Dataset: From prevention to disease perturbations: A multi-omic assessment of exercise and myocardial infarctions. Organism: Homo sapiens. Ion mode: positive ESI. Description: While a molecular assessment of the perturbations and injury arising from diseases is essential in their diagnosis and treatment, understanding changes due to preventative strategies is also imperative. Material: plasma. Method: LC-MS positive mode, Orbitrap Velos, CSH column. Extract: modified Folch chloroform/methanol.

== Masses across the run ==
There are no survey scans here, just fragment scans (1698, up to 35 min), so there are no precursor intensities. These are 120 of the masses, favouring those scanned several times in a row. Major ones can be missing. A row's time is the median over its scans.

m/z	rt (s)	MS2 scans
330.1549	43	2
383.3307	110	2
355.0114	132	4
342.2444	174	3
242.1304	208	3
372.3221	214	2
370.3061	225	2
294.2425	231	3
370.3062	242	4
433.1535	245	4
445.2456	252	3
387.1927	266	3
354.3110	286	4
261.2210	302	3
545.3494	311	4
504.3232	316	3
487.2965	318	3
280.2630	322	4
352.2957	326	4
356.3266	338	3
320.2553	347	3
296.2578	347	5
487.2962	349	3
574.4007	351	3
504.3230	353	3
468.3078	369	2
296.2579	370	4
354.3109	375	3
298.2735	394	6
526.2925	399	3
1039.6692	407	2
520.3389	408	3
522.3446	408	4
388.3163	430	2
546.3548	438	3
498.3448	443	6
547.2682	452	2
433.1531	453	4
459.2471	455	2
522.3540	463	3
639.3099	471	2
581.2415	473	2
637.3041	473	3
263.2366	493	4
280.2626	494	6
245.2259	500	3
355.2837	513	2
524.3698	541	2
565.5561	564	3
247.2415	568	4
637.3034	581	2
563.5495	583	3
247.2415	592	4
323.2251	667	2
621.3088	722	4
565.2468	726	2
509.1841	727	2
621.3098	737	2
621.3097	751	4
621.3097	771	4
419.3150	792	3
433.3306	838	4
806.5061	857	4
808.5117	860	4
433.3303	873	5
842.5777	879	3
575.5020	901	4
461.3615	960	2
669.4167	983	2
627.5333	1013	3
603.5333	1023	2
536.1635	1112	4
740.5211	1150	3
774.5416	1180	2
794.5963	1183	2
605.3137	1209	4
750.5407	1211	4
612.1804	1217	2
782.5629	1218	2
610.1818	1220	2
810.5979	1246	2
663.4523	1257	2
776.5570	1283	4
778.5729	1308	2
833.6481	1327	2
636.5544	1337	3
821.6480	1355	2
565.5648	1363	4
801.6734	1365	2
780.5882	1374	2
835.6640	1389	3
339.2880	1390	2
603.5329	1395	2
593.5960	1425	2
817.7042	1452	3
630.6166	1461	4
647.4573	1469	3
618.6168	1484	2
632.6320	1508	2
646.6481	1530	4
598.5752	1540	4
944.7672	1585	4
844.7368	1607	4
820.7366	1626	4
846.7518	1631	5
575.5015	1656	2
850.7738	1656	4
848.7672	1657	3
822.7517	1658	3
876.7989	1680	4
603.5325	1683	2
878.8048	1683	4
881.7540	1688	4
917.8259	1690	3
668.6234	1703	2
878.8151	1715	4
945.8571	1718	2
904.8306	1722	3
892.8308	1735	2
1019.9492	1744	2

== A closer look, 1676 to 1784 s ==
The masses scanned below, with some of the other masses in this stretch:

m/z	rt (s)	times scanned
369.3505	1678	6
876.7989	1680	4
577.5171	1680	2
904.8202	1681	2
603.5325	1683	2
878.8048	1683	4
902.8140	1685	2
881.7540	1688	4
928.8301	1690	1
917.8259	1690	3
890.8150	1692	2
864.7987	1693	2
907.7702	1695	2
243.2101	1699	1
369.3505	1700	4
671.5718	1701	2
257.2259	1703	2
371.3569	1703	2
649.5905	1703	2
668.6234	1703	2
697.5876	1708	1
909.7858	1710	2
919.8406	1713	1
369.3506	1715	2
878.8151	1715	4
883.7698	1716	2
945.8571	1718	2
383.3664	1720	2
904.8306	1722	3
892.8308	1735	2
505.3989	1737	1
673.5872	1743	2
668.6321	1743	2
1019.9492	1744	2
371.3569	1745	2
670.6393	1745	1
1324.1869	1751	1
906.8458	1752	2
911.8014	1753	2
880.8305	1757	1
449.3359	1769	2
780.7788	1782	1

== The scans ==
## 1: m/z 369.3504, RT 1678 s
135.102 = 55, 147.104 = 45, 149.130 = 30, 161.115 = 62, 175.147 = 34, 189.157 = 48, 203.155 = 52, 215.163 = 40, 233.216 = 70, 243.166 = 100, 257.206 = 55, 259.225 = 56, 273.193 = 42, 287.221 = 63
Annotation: Tentative composition C27H45+. A better scan would help confirm this. Some main peaks are unassigned, so the spectrum may be mixed.

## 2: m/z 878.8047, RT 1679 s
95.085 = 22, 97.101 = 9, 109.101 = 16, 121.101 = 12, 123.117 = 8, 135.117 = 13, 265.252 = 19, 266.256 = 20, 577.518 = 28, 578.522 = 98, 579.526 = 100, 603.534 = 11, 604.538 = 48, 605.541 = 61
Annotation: The ion is C55H106NO6+. What was isolated is the M+2 isotope of that ion.

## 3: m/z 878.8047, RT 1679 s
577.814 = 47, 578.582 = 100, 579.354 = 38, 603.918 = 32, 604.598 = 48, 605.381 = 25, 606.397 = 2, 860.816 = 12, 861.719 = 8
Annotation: Tentative composition C55H106NO6+. What was isolated is the M+2 isotope of that ion.

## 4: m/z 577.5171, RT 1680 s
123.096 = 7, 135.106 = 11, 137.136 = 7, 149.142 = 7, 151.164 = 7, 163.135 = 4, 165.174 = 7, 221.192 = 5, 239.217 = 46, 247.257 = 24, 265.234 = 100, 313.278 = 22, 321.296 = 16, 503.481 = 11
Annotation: Tentative composition C37H69O4+. A better scan would help confirm this.

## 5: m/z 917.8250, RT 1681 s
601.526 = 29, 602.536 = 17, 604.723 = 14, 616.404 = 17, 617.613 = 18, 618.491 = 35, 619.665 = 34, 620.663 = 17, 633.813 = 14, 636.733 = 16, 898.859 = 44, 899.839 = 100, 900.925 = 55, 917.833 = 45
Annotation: Tentative composition C57H109N2O6+. A better scan would help confirm this.

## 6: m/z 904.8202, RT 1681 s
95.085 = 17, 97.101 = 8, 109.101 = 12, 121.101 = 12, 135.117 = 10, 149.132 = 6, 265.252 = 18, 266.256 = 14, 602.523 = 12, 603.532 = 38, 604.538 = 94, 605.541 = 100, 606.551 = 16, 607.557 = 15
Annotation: Tentative composition C57H108NO6+. What was isolated is the M+2 isotope of that ion.

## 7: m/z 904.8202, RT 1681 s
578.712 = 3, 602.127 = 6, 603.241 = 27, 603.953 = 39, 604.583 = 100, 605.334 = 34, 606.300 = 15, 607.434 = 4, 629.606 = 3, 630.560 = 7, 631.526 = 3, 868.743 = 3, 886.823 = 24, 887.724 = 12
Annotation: Tentative composition C57H108NO6+. What was isolated is the M+2 isotope of that ion.

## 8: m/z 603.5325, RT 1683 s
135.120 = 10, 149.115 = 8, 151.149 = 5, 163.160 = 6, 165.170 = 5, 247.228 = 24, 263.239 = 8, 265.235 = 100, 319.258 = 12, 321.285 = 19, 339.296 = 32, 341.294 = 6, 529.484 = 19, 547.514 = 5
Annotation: Tentative composition C39H71O4+. A better scan would help confirm this. Some main peaks are unassigned, so the spectrum may be mixed.

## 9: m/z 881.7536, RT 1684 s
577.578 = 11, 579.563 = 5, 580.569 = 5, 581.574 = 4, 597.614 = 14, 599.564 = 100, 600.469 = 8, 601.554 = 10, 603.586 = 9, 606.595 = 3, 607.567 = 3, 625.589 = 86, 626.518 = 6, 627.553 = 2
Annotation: The ion is C55H102NaO6+. A better scan would help confirm this.

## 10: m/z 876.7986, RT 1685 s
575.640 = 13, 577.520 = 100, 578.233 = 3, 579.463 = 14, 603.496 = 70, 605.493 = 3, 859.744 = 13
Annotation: Tentative composition C55H106NO6+.
Assigned peaks:
- 577.520 = C37H69O4+
- 579.463 = C35H63O6+

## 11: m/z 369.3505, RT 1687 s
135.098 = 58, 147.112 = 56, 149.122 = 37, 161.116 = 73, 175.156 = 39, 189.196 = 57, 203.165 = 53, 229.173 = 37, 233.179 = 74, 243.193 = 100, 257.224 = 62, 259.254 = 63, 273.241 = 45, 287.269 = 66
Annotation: Tentative composition C27H45+. A better scan would help confirm this. Some main peaks are unassigned, so the spectrum may be mixed.

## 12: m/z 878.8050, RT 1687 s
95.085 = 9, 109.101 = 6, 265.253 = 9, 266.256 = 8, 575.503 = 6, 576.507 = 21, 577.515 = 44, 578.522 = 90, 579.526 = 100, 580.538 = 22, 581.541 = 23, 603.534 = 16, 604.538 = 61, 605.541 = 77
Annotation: The ion is C55H106NO6+. What was isolated is the M+2 isotope of that ion.

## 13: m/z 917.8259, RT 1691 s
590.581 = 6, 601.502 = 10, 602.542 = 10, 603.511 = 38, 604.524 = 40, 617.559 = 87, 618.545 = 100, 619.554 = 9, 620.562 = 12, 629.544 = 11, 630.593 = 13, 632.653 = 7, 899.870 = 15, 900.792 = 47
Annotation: Tentative composition C57H109N2O6+. A better scan would help confirm this. (p = 0.78).
Assigned peaks:
- 603.511 = C37H67N2O4+
- 618.545 = C39H72NO4+
- 620.562 = C39H74NO4+
- 629.544 = C36H73N2O6+
- 630.593 = C42H78O3+•

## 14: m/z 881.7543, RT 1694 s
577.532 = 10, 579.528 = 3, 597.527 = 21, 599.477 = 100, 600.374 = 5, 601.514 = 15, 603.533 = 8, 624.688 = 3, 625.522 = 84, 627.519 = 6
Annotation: The ion is C55H102NaO6+. A better scan would help confirm this.

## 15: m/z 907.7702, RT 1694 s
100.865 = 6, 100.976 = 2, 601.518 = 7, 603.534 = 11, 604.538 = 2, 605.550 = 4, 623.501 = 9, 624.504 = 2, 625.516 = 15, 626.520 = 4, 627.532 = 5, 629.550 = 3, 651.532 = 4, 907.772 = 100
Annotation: Ion C57H104NaO6+, likely [M+Na]+ of C57H104O6; structure open. (p = 0.97). Likely class: Glycerolipids.
Assigned peaks:
- 605.550 = C39H73O4+
- 623.501 = C39H68NaO4+
- 625.516 = C39H70NaO4+
- 627.532 = C39H72NaO4+
- 651.532 = C41H72NaO4+
- 907.772 = C57H104NaO6+ precursor

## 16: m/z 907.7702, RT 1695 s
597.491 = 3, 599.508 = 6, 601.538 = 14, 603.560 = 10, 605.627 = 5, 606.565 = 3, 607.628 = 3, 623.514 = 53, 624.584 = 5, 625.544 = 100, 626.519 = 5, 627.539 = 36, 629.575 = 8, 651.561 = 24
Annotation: The ion is C57H104NaO6+. A better scan would help confirm this.

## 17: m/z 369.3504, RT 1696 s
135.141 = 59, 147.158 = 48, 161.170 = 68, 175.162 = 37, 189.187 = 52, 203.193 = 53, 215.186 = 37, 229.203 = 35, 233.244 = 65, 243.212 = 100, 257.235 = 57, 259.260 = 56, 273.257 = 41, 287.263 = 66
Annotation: Tentative composition C27H45+. Some main peaks are unassigned, so the spectrum may be mixed.

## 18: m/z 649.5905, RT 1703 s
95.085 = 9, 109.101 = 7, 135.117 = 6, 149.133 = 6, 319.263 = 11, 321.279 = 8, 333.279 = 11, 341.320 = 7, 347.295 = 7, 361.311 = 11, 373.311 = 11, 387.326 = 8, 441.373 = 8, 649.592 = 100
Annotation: Tentative composition C45H77O2+. (p = 0.77).
Assigned peaks:
- 95.085 = C7H11+
- 109.101 = C8H13+
- 135.117 = C10H15+
- 149.133 = C11H17+
- 319.263 = C21H35O2+
- 321.279 = C21H37O2+
- 333.279 = C22H37O2+
- 341.320 = C25H41+
- 347.295 = C23H39O2+
- 361.311 = C24H41O2+
- 373.311 = C25H41O2+
- 387.326 = C26H43O2+
- 441.373 = C30H49O2+
- 649.592 = C45H77O2+ precursor

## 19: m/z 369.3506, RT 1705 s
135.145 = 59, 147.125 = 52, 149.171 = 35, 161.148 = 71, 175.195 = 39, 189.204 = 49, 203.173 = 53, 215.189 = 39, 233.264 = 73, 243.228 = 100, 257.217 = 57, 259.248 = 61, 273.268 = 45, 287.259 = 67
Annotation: Tentative composition C27H45+. A better scan would help confirm this. Some main peaks are unassigned, so the spectrum may be mixed.

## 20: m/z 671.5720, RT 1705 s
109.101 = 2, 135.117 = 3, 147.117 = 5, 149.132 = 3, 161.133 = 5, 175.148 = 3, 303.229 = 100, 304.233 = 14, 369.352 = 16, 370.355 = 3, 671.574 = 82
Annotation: Tentatively the lipid CE 18:2 (C45H76O2, [M+Na]+). (p = 0.57).
Assigned peaks:
- 147.117 = C11H15+
- 161.133 = C12H17+
- 303.229 = C18H32NaO2+
- 369.352 = C27H45+
- 671.574 = C45H76NaO2+ precursor

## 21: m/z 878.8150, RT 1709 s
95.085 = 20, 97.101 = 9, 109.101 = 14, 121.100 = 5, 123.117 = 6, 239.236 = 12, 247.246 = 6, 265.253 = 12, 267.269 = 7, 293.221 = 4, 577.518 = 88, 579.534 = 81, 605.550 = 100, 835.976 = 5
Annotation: [M+NH4]+ of TG 52:1, C55H104O6 (rule-based lipid annotation).
Assigned peaks:
- 95.085 = C7H11+
- 97.101 = C7H13+
- 109.101 = C8H13+
- 121.100 = C9H13+
- 123.117 = C9H15+
- 239.236 = C16H31O+
- 265.253 = C18H33O+
- 267.269 = C18H35O+
- 577.518 = C37H69O4+
- 579.534 = C37H71O4+
- 605.550 = C39H73O4+

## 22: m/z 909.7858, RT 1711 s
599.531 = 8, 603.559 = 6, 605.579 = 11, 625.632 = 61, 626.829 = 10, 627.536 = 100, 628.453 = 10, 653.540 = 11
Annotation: Ion C57H106NaO6+, likely [M+Na]+ of C57H106O6; structure open. (p = 0.89). Likely class: Glycerolipids. A better scan would help confirm this.
Assigned peaks:
- 627.536 = C41H71O4+

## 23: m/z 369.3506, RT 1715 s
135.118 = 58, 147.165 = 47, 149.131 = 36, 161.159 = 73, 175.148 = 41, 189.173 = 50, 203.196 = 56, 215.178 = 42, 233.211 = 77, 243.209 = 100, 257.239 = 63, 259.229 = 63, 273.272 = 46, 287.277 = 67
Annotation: Tentative composition C27H45+. Some main peaks are unassigned, so the spectrum may be mixed.

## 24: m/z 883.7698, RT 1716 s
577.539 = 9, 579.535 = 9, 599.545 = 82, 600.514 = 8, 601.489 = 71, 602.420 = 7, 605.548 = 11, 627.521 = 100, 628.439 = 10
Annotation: Comes out with scan 21, and together they fit one molecule, C55H104O6, as [M+NH4]+ there and [M+Na]+ here. That would make the ion C55H104NaO6+.

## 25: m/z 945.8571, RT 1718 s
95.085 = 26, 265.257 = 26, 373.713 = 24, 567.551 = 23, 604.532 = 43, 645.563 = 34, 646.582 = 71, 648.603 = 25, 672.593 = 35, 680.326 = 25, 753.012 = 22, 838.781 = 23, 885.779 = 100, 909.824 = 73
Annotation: Tentative composition C59H113N2O6+. Another ion of the same compound would help confirm this.

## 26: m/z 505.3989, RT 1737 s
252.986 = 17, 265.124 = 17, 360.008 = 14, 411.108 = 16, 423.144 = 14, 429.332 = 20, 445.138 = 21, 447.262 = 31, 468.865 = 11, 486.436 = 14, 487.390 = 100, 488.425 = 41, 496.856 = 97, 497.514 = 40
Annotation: Tentative composition C30H53N2O4+.

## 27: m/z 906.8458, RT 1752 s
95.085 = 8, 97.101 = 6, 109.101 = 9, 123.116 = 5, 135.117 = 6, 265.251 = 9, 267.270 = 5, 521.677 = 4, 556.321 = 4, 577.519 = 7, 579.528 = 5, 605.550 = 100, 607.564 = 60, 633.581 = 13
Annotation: triacylglycerol; TG 54:1; C57H108O6; [M+NH4]+. Sum composition; the individual chains are not resolved.
Assigned peaks:
- 95.085 = C7H11+
- 97.101 = C7H13+
- 109.101 = C8H13+
- 123.116 = C9H15+
- 135.117 = C10H15+
- 577.519 = C37H69O4+
- 605.550 = C39H73O4+
- 607.564 = C39H75O4+
- 633.581 = C41H77O4+

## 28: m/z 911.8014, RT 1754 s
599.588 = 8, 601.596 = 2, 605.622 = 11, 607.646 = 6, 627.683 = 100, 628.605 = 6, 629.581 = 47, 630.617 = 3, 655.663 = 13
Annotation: Appears at about the same time as scan 27, and together they fit one molecule, C57H108O6, as [M+NH4]+ there and [M+Na]+ here. The ion is then C57H108NaO6+.

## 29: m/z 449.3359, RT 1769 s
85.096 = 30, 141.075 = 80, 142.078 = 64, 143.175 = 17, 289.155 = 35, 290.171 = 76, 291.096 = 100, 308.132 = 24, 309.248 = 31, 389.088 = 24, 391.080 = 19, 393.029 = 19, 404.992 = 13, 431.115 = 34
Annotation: Tentative composition C26H45N2O4+. A better scan would help confirm this. Some main peaks are unassigned, so the spectrum may be mixed.

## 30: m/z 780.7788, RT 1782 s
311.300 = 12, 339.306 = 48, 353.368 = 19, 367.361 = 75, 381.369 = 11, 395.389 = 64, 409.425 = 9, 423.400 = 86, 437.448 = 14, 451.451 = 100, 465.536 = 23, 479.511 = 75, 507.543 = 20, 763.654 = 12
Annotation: Tentative composition C50H102NO4+.

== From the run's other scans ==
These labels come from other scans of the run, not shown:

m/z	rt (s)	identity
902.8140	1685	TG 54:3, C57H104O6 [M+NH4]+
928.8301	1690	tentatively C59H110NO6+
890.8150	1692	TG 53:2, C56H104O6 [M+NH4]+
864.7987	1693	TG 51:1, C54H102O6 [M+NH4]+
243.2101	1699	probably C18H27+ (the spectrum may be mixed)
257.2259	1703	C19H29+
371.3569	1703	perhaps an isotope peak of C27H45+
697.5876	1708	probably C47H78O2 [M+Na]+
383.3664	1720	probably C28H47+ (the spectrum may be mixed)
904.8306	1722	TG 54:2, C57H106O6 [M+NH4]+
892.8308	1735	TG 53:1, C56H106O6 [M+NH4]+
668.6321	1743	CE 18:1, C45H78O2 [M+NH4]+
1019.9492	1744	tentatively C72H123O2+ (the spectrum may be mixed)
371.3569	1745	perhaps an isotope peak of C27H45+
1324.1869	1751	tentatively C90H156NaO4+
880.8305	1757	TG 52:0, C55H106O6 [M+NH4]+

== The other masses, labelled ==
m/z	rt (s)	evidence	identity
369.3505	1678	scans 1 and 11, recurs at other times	tentatively C27H45+ (the spectrum may be mixed) (perhaps background, or a peak's tail)
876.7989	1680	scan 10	tentatively C55H106NO6+
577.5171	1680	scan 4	tentatively C37H69O4+
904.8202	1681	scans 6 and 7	perhaps an isotope peak of C57H108NO6+
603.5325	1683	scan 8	tentatively C39H71O4+ (the spectrum may be mixed)
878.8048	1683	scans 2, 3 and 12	perhaps an isotope peak of C55H106NO6+
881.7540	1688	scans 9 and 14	probably C55H102NaO6+
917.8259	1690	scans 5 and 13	tentatively C57H109N2O6+
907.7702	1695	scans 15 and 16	probably C57H104O6 [M+Na]+
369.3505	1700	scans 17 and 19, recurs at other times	tentatively C27H45+ (the spectrum may be mixed) (perhaps background, or a peak's tail)
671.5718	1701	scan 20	tentatively CE 18:2, C45H76O2 [M+Na]+
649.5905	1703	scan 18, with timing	probably [M+H]+ of the molecule that gives 671.5718 (tentatively CE 18:2)
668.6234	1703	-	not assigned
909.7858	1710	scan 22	probably C57H106O6 [M+Na]+
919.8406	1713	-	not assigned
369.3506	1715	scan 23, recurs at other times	tentatively C27H45+ (the spectrum may be mixed) (perhaps background, or a peak's tail)
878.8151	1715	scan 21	TG 52:1, C55H104O6 [M+NH4]+
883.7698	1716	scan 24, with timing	probably [M+Na]+ of the molecule that gives 878.8151 (TG 52:1)
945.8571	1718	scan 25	tentatively C59H113N2O6+
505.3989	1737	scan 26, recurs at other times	tentatively C30H53N2O4+ (perhaps background, or a peak's tail)
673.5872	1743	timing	probably [M+Na]+ of the molecule that gives 668.6321 (CE 18:1)
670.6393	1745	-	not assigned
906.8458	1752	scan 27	TG 54:1, C57H108O6 [M+NH4]+
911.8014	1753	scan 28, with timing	probably [M+Na]+ of the molecule that gives 906.8458 (TG 54:1)
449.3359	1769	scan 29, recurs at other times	tentatively C26H45N2O4+ (the spectrum may be mixed) (perhaps background, or a peak's tail)
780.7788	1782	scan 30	tentatively C50H102NO4+

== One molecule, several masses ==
- At 1701 s, 2 masses probably come from one molecule, tentatively CE 18:2 (C45H76O2): 671.5718 [M+Na]+ and 649.5905 [M+H]+.
- At 1715 s, 2 masses probably come from one molecule, TG 52:1 (C55H104O6): 878.8151 [M+NH4]+ and 883.7698 [M+Na]+.
- At 1743 s, 2 masses probably come from one molecule, CE 18:1 (C45H78O2): 668.6321 [M+NH4]+ and 673.5872 [M+Na]+.
- At 1752 s, 2 masses probably come from one molecule, TG 54:1 (C57H108O6): 906.8458 [M+NH4]+ and 911.8014 [M+Na]+.